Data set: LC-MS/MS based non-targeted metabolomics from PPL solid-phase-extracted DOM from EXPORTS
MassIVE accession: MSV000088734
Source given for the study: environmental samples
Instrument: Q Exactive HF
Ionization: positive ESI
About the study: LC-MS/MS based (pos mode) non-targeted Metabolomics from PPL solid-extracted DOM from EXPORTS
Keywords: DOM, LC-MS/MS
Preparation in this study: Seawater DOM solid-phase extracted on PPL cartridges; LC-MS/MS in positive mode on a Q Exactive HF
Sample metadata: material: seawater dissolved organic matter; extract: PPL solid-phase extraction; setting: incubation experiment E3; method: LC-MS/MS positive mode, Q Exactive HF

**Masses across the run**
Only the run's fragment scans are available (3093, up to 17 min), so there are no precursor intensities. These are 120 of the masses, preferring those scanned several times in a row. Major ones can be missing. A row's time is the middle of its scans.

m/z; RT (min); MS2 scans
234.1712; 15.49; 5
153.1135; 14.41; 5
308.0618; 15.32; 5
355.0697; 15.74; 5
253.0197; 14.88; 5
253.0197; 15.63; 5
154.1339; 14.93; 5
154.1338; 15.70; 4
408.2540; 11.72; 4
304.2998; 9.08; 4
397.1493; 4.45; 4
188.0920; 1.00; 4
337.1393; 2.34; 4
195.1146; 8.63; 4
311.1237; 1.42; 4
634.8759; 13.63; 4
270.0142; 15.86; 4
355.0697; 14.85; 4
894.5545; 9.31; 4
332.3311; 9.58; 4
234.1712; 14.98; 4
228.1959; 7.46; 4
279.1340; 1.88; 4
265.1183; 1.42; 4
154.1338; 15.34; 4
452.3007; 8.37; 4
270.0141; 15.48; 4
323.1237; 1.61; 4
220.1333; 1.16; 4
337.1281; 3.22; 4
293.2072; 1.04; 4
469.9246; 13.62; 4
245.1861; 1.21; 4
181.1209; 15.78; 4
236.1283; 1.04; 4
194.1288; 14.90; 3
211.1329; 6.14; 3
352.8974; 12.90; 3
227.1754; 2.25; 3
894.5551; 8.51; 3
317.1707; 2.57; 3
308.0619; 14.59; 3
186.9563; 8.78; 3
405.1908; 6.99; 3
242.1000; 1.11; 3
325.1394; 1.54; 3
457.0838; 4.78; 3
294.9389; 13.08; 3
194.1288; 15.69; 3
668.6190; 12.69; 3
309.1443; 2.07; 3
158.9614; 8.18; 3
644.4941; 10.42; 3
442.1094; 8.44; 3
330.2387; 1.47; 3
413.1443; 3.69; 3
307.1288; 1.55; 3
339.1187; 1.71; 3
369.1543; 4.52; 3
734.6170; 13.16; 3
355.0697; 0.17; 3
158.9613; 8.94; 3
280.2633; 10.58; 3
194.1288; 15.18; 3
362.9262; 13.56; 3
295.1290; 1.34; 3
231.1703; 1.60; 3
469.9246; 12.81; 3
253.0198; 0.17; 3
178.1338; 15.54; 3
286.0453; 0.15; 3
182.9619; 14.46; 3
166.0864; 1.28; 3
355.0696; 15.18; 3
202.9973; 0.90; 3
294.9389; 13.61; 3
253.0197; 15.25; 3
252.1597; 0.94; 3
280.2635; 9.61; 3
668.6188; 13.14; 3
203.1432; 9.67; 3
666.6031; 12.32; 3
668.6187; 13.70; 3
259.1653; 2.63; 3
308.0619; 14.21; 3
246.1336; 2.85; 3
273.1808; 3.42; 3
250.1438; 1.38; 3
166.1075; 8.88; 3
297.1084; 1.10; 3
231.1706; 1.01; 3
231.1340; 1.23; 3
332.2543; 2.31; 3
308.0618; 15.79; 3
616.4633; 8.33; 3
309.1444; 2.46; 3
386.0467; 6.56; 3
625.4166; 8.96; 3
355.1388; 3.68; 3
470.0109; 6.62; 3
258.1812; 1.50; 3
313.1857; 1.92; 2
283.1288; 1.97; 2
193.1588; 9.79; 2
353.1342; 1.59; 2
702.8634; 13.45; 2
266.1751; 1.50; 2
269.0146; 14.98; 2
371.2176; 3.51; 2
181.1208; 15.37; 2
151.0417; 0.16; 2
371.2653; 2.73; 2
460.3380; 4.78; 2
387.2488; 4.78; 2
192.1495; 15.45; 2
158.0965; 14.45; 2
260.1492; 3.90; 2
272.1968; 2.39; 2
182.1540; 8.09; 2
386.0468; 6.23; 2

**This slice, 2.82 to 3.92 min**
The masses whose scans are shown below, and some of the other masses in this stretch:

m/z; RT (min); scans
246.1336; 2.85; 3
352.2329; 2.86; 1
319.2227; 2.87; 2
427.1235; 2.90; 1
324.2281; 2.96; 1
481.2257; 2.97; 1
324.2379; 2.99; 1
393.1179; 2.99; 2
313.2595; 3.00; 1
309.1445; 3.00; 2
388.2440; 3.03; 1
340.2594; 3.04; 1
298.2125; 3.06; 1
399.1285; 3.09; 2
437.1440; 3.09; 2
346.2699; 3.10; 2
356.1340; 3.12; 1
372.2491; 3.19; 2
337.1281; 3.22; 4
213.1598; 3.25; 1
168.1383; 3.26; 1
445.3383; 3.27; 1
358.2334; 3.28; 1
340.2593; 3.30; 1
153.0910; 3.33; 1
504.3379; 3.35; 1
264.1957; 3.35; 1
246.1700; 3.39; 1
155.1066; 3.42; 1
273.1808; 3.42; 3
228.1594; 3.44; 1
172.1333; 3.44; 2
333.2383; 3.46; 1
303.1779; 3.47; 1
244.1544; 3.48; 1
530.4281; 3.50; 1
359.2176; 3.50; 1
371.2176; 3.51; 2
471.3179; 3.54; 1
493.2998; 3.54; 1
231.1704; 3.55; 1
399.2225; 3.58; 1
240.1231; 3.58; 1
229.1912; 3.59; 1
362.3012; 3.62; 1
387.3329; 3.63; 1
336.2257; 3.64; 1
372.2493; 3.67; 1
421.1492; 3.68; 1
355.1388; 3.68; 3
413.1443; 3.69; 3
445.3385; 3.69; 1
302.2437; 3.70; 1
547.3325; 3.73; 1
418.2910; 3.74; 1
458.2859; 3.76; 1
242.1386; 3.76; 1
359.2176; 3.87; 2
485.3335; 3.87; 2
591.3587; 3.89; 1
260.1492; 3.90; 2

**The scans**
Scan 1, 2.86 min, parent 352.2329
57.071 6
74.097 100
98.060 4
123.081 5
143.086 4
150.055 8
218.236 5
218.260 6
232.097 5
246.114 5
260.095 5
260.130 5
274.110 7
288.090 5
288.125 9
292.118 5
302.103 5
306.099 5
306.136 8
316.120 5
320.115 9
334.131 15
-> Tentative composition C16H34NO7+. The call may need more than this one scan.
Fragment ions: 57.071: C4H9+; 123.081: C8H11O+; 143.086: C11H11+; 150.055: C8H8NO2+

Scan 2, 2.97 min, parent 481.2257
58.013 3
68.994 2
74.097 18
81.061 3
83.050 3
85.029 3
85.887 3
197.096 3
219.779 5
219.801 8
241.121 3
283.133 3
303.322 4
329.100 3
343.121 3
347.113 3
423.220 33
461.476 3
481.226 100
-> By mass alone: 83.050 C5H7O+, 74.097 C4H12N+. Formula: undetermined. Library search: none.

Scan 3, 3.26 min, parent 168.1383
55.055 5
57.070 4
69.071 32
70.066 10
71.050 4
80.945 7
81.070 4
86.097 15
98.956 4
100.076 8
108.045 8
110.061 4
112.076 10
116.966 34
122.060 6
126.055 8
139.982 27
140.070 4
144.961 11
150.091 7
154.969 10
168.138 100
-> Composition C10H18NO+; not identified further.

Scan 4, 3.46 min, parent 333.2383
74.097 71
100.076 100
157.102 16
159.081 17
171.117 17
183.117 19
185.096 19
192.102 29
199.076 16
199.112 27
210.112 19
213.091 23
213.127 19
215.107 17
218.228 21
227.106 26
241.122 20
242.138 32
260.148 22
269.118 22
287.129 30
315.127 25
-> By mass alone: 157.102 C12H13+, 100.076 C5H10NO+, 74.097 C4H12N+. Formula: undetermined. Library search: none.

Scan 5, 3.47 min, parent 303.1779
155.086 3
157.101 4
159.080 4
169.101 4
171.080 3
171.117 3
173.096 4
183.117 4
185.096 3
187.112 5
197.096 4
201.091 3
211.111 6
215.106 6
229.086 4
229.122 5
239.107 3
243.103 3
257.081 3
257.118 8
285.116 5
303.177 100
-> Reads as calcium adduct ion (CaC13H31N2OS+).

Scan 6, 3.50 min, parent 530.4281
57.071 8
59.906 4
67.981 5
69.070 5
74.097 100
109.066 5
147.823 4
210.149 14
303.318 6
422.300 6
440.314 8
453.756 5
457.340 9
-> By mass alone: 74.097 C4H12N+, 57.071 C4H9+. Formula: undetermined. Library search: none.

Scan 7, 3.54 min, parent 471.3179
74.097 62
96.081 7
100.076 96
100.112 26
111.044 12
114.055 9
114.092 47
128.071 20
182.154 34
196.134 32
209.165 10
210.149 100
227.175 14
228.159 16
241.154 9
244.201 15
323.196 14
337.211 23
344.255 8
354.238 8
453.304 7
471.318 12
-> Tentative composition C23H43N4O6+.
Fragment ions: 74.097: C4H12N+; 96.081: C6H10N+; 100.076: C5H10NO+; 100.112: C6H14N+; 111.044: C6H7O2+; 114.055: C5H8NO2+; 114.092: C6H12NO+; 128.071: C6H10NO2+; 182.154: C11H20NO+; 196.134: C11H18NO2+; 209.165: C12H21N2O+; 210.149: C12H20NO2+; 344.255: C17H34N3O4+; 471.318: C23H43N4O6+ precursor

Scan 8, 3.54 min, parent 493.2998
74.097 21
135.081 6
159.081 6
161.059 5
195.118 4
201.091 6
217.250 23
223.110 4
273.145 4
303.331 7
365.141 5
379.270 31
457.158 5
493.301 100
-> Ion C23H42N4NaO6+, likely [M+Na]+ of C23H42N4O6; structure open. Another ion of the same compound would help confirm this.
Fragment ions: 74.097: C4H12N+; 135.081: C9H11O+; 159.081: C11H11O+; 161.059: C10H9O2+; 195.118: C15H15+; 201.091: C13H13O2+; 273.145: C12H21N2O5+; 379.270: C18H36N4NaO3+; 493.301: C23H42N4NaO6+ precursor

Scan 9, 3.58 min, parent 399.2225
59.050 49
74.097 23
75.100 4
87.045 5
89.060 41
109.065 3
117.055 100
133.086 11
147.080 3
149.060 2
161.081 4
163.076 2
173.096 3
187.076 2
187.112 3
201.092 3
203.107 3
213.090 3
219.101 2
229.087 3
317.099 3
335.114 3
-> Tentatively COC(=O)COCCOCCOCCOCCOCCOCCOCCO or a related isomer (C17H34O10, [M+H]+).
Possible structures for C17H34O10 [M+H]+ (probability): COC(=O)COCCOCCOCCOCCOCCOCCOCCO 0.37; O=C(O)CCOCCOCCOCCOCCOCCOCCOCCO 0.08; other 0.55
Fragment ions: 59.050: C3H7O+; 87.045: C4H7O2+; 89.060: C4H9O2+; 117.055: C5H9O3+; 133.086: C6H13O3+; 161.081: C7H13O4+

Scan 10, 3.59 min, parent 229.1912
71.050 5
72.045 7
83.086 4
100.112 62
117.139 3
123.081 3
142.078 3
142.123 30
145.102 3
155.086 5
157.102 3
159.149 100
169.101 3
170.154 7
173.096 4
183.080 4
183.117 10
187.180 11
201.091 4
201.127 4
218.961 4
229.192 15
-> Tentatively N-(6-acetamidohexyl)butanamide, CCCC(=O)NCCCCCCNC(C)=O or a related isomer (C12H24N2O2, [M+H]+). Likely class: Carboxylic acids and derivatives.
Possible structures for C12H24N2O2 [M+H]+ (probability): N-(6-acetamidohexyl)butanamide, CCCC(=O)NCCCCCCNC(C)=O 0.17; other 0.83
Fragment ions: 71.050: C4H7O+; 72.045: C3H6NO+; 83.086: C6H11+; 100.112: C6H14N+; 142.123: C8H16NO+ (C4H9NO lost); 159.149: C8H19N2O+ (C4H6O lost); 170.154: C10H20NO+ (C2H5NO lost); 187.180: C10H23N2O+ (C2H2O lost); 229.192: C12H25N2O2+ precursor

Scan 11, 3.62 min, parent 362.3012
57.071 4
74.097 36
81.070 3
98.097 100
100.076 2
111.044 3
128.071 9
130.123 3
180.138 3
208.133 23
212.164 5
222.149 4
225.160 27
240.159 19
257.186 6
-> By mass alone: 128.071 C6H10NO2+, 98.097 C6H12N+, 74.097 C4H12N+. Candidate ion formulas, none certain: C18H40N3O4+ 0.30. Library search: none.

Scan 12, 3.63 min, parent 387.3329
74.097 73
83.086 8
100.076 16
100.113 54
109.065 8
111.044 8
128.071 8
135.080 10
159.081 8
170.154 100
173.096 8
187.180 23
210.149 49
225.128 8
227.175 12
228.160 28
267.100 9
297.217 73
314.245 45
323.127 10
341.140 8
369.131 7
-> By mass alone: 170.154 C10H20NO+, 128.071 C6H10NO2+, 111.044 C6H7O2+, 109.065 C7H9O+, 100.113 C6H14N+, 100.076 C5H10NO+, 83.086 C6H11+, 74.097 C4H12N+. Candidate ion formulas, none certain: C20H43N4O3+ 0.36. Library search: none.

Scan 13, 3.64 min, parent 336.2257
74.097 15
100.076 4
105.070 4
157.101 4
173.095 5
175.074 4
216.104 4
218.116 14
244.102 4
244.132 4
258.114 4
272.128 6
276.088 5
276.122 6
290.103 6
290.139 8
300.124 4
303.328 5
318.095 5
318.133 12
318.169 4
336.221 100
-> By mass alone: 105.070 C8H9+, 100.076 C5H10NO+, 74.097 C4H12N+. Formula: undetermined. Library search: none.

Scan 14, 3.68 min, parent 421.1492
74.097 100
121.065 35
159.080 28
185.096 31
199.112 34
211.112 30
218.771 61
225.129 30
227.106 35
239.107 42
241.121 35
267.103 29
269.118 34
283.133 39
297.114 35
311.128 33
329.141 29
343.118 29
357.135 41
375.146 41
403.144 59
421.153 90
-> Ion C21H25O9+, likely [M+H]+ of C21H24O9; structure open.
Fragment ions: 121.065: C8H9O+; 159.080: C11H11O+; 185.096: C13H13O+; 199.112: C14H15O+; 211.112: C15H15O+; 225.129: C16H17O+; 227.106: C15H15O2+; 239.107: C16H15O2+; 267.103: C17H15O3+; 269.118: C17H17O3+; 297.114: C18H17O4+; 311.128: C19H19O4+; 343.118: C19H19O6+ (C2H6O3 lost); 357.135: C20H21O6+ (CH2O2 + H2O lost); 421.153: C21H25O9+ precursor

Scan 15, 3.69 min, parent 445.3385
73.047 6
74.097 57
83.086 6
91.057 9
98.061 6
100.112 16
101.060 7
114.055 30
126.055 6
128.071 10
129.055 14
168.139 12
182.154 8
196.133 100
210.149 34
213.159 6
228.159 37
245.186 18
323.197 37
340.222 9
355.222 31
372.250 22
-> By mass alone: 168.139 C10H18NO+, 129.055 C6H9O3+, 128.071 C6H10NO2+, 126.055 C6H8NO2+, 114.055 C5H8NO2+, 101.060 C5H9O2+, 100.112 C6H14N+, 83.086 C6H11+, 74.097 C4H12N+. Candidate ion formulas, none certain: C22H45N4O5+ 0.21. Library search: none.

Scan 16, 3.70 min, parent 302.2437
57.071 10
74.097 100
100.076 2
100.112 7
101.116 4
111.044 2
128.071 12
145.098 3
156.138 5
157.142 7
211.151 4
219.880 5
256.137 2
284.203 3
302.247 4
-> Tentative composition C15H32N3O3+. Another ion of the same compound would help confirm this.
Fragment ions: 57.071: C4H9+; 74.097: C4H12N+; 100.112: C6H14N+; 128.071: C6H10NO2+; 156.138: C9H18NO+; 302.247: C15H32N3O3+ precursor

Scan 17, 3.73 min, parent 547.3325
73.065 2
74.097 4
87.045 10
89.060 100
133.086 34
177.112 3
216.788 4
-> Likely dodecaethylene glycol, OCCOCCOCCOCCOCCOCCOCCOCCOCCOCCOCCOCCO (C24H50O13, [M+H]+). Likely class: Organooxygen compounds.
Possible structures for C24H50O13 [M+H]+ (probability): dodecaethylene glycol, OCCOCCOCCOCCOCCOCCOCCOCCOCCOCCOCCOCCO 0.84; other 0.16
Fragment ions: 87.045: C4H7O2+; 89.060: C4H9O2+ (piece *CCOCCO); 133.086: C6H13O3+ (piece *CCOCCOCCO)

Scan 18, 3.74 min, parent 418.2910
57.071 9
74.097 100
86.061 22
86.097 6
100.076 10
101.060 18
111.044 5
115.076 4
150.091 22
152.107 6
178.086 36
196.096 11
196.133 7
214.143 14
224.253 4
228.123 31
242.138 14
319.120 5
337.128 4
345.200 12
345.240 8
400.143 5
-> Tentative composition C20H40N3O6+. Another ion of the same compound would help confirm this.
Fragment ions: 57.071: C4H9+; 74.097: C4H12N+; 86.061: C4H8NO+; 86.097: C5H12N+; 100.076: C5H10NO+; 101.060: C5H9O2+; 111.044: C6H7O2+; 150.091: C9H12NO+; 152.107: C9H14NO+; 178.086: C10H12NO2+; 196.096: C10H14NO3+; 196.133: C11H18NO2+; 214.143: C11H20NO3+; 228.123: C11H18NO4+; 345.240: C17H33N2O5+ (C3H7NO lost)

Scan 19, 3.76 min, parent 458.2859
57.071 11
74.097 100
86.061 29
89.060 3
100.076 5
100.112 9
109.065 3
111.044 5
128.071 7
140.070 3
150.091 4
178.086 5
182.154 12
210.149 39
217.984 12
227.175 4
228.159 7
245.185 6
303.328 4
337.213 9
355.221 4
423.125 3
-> Ion C22H40N3O7+, likely [M+H]+ of C22H39N3O7; structure open. A better scan would help confirm this.
Fragment ions: 57.071: C4H9+; 74.097: C4H12N+; 86.061: C4H8NO+; 100.076: C5H10NO+; 100.112: C6H14N+; 111.044: C6H7O2+; 128.071: C6H10NO2+; 178.086: C10H12NO2+; 182.154: C11H20NO+; 210.149: C12H20NO2+; 228.159: C12H22NO3+; 337.213: C18H29N2O4+

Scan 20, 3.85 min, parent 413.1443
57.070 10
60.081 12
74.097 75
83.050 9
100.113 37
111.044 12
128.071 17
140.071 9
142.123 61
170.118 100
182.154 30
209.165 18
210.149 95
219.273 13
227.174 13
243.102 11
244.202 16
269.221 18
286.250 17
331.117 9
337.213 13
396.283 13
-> Composition C19H25O10+; not identified further. A better scan would help confirm this. Much of the strong signal is not assigned to this ion.

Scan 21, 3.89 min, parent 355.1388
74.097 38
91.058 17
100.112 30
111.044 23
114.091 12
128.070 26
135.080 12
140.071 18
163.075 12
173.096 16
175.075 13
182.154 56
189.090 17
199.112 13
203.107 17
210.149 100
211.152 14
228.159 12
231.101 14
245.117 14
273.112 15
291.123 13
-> Tentative composition C17H23O8+. A better scan would help confirm this. Much of the strong signal is not assigned to this ion.

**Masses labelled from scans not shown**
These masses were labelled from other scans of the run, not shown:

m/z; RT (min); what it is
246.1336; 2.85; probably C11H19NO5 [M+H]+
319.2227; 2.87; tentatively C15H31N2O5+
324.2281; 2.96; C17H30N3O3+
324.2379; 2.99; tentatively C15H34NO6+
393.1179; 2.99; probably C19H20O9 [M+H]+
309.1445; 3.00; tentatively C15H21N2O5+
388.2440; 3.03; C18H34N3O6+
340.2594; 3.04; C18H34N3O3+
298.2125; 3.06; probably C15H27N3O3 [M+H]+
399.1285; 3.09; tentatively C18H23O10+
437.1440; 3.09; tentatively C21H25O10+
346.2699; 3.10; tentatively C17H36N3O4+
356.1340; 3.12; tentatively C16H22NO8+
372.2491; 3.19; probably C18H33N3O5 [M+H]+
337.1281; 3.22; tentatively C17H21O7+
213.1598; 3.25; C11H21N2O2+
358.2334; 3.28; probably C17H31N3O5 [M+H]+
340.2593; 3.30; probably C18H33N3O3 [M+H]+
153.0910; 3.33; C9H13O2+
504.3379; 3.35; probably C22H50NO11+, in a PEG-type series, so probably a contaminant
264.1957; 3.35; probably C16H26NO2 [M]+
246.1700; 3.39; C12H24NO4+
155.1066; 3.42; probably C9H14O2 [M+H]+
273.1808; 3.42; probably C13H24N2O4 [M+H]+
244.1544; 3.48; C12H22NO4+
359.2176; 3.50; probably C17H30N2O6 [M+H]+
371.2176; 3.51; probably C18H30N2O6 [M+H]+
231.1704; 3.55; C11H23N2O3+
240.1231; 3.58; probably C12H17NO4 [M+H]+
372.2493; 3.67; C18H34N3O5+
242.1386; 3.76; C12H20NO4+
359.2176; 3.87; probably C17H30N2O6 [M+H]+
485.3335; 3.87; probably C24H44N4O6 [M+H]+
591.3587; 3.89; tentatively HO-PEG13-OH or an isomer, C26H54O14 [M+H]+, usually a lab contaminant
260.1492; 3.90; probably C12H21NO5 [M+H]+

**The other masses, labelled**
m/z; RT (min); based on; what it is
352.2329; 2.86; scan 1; tentatively C16H34NO7+
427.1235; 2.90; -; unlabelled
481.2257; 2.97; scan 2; unlabelled
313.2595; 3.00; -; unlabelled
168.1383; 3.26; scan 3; probably C10H18NO+
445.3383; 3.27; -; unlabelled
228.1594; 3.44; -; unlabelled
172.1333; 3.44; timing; probably [M+NH4]+ of the molecule that gives 155.1066 (C9H14O2)
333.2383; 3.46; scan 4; unlabelled
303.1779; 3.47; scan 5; probably a calcium adduct ion
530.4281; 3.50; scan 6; unlabelled
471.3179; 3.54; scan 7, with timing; probably [M+H]+ of the molecule that gives 493.2998 (C23H42N4O6)
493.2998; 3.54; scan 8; probably C23H42N4O6 [M+Na]+
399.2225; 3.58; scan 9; tentatively COC(=O)COCCOCCOCCOCCOCCOCCOCCO or an isomer, C17H34O10 [M+H]+, usually a lab contaminant
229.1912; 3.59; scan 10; tentatively N-(6-acetamidohexyl)butanamide or an isomer, C12H24N2O2 [M+H]+
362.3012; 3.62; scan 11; unlabelled
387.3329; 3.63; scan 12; unlabelled
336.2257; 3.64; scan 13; unlabelled
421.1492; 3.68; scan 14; probably C21H24O9 [M+H]+
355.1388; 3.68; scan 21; tentatively C17H23O8+ (the spectrum may be mixed)
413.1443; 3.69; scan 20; probably C19H25O10+ (the spectrum may be mixed)
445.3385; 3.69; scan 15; unlabelled
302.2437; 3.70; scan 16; tentatively C15H32N3O3+
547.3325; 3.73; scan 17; likely dodecaethylene glycol, C24H50O13 [M+H]+, usually a lab contaminant
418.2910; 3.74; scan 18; tentatively C20H40N3O6+
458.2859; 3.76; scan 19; probably C22H39N3O7 [M+H]+

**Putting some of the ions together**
- At 3.42 min, 2 masses probably come from one molecule, C9H14O2: 155.1066 [M+H]+ and 172.1333 [M+NH4]+.
- At 3.54 min, 2 masses probably come from one molecule, C23H42N4O6: 493.2998 [M+Na]+ and 471.3179 [M+H]+.